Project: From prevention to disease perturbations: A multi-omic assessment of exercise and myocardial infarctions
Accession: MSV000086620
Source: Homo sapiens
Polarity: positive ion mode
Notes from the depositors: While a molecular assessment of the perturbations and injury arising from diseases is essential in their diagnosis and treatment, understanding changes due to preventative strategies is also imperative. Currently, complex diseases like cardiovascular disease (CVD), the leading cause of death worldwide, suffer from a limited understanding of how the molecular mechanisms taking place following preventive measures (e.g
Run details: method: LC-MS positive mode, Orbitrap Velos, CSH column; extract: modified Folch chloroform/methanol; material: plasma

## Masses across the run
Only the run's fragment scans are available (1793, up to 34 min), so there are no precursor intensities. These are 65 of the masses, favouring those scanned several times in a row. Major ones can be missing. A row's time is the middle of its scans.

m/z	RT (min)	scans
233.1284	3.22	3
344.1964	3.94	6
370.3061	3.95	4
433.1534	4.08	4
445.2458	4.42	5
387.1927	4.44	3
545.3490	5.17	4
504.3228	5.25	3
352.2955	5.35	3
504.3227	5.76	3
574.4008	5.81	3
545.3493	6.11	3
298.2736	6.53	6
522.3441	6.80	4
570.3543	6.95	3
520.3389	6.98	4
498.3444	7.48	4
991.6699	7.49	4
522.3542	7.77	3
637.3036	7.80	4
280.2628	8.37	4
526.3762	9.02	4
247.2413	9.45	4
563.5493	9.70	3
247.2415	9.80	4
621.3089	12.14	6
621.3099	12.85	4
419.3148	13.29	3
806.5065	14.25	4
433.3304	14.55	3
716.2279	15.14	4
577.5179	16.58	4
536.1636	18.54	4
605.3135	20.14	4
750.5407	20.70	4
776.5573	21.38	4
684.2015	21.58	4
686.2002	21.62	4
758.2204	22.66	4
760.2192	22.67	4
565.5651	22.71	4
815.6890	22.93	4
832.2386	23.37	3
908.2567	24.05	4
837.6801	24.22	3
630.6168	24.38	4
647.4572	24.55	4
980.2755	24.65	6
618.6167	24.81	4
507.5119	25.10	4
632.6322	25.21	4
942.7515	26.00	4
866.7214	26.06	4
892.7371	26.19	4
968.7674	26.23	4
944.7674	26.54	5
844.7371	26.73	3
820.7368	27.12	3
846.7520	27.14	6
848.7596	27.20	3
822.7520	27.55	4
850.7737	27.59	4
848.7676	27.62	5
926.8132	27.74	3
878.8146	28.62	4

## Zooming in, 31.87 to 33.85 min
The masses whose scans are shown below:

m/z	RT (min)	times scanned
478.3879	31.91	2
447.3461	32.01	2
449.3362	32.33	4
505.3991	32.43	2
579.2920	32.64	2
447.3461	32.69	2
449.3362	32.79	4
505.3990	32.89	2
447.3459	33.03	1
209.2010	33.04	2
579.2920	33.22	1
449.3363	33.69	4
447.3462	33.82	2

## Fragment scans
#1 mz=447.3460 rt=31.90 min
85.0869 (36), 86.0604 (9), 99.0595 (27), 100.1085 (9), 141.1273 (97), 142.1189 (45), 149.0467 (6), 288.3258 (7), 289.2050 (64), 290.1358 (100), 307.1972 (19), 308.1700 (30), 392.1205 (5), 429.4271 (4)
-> Tentative composition C28H47O4+. A better scan would help confirm this. Some main peaks are unassigned, so the spectrum may be mixed.

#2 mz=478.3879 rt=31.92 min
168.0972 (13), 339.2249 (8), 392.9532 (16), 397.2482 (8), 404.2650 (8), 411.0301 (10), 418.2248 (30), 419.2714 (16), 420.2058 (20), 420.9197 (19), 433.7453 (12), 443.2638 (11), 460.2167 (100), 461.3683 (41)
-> Tentative composition C29H52NO4+.

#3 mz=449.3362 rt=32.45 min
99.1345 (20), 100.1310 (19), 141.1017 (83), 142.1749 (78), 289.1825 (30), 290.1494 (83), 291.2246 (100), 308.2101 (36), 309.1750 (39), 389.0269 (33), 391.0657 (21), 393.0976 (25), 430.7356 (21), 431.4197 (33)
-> Tentative composition C26H45N2O4+. A better scan would help confirm this.

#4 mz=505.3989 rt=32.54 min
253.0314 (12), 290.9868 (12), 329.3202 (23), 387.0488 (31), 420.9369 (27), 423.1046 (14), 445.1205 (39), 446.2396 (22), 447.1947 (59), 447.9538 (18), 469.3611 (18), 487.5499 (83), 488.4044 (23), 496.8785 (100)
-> Tentative composition C30H53N2O4+. A better scan would help confirm this. Some main peaks are unassigned, so the spectrum may be mixed.

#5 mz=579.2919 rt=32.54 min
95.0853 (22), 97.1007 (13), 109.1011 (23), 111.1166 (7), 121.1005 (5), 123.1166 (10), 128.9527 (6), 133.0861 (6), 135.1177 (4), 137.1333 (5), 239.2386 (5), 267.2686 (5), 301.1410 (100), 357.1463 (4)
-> Tentative composition C32H44NaO8+. Estimated probability 0.59.
Assigned peaks:
- 357.1463: C22H22NaO3+
- 301.1410: C16H22NaO4+
- 267.2686: C18H35O+
- 137.1333: C10H17+
- 135.1177: C10H15+
- 123.1166: C9H15+
- 121.1005: C9H13+
- 111.1166: C8H15+
- 109.1011: C8H13+
- 97.1007: C7H13+
- 95.0853: C7H11+

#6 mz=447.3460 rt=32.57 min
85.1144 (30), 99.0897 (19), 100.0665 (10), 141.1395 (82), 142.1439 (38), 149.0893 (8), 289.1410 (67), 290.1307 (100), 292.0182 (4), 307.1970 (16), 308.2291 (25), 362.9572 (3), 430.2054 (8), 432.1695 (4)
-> Tentative composition C28H47O4+. A better scan would help confirm this. Some main peaks are unassigned, so the spectrum may be mixed.

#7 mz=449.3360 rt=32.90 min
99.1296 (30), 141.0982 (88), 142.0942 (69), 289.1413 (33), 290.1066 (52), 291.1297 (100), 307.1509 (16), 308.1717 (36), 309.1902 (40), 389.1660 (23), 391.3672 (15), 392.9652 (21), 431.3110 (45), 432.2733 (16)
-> Tentative composition C26H45N2O4+. A better scan would help confirm this. Some main peaks are unassigned, so the spectrum may be mixed.

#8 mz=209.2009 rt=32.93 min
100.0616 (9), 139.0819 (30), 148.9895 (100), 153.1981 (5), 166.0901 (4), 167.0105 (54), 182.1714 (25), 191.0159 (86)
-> Reads as siloxane background ion. A better scan would help confirm this. Estimated probability 0.93.

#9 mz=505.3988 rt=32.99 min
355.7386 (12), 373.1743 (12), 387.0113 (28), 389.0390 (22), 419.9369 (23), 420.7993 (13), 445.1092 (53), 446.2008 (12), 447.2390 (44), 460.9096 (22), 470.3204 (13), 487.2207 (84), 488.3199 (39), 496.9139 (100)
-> Tentative composition C30H53N2O4+. A better scan would help confirm this. Some main peaks are unassigned, so the spectrum may be mixed.

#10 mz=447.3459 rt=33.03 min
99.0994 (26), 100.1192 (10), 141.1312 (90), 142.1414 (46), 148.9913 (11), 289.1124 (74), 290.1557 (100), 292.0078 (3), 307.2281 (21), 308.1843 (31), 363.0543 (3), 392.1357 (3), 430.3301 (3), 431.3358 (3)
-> Tentative composition C28H47O4+. Some main peaks are unassigned, so the spectrum may be mixed.

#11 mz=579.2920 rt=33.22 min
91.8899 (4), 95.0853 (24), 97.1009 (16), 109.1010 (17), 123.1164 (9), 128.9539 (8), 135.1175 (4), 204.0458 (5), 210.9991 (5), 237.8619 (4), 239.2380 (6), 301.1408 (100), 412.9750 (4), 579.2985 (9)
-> Tentative composition C32H44NaO8+. Estimated probability 0.59.
Assigned peaks:
- 579.2985: C32H44NaO8+ (precursor)
- 301.1408: C16H22NaO4+
- 135.1175: C10H15+
- 123.1164: C9H15+
- 109.1010: C8H13+
- 97.1009: C7H13+
- 95.0853: C7H11+

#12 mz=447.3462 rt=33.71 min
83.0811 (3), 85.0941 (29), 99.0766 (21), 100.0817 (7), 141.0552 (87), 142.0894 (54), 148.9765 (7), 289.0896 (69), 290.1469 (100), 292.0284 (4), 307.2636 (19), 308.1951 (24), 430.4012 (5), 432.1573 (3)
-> Tentative composition C28H47O4+. A better scan would help confirm this. Some main peaks are unassigned, so the spectrum may be mixed.

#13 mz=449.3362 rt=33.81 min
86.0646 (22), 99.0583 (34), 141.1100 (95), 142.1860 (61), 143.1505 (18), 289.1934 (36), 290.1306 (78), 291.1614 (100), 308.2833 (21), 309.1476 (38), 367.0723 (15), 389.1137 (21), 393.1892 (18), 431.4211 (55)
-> Tentative composition C26H45N2O4+. A better scan would help confirm this. Some main peaks are unassigned, so the spectrum may be mixed.

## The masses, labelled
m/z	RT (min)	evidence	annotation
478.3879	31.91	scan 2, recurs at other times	tentatively C29H52NO4+ (perhaps background, or a peak's tail)
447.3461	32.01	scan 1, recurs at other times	tentatively C28H47O4+ (the spectrum may be mixed) (perhaps background, or a peak's tail)
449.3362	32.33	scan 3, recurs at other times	tentatively C26H45N2O4+ (perhaps background, or a peak's tail)
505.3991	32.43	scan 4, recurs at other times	tentatively C30H53N2O4+ (the spectrum may be mixed) (perhaps background, or a peak's tail)
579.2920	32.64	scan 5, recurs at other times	tentatively C32H44NaO8+ (perhaps background, or a peak's tail)
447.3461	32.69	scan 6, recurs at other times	tentatively C28H47O4+ (the spectrum may be mixed) (perhaps background, or a peak's tail)
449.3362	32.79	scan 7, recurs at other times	tentatively C26H45N2O4+ (the spectrum may be mixed) (perhaps background, or a peak's tail)
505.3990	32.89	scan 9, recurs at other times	tentatively C30H53N2O4+ (the spectrum may be mixed) (perhaps background, or a peak's tail)
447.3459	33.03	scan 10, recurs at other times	tentatively C28H47O4+ (the spectrum may be mixed) (perhaps background, or a peak's tail)
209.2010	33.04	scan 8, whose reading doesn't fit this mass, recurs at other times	unknown (perhaps background, or a peak's tail)
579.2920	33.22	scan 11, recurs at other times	tentatively C32H44NaO8+ (perhaps background, or a peak's tail)
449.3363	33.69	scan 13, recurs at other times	tentatively C26H45N2O4+ (the spectrum may be mixed) (perhaps background, or a peak's tail)
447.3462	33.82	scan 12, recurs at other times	tentatively C28H47O4+ (the spectrum may be mixed) (perhaps background, or a peak's tail)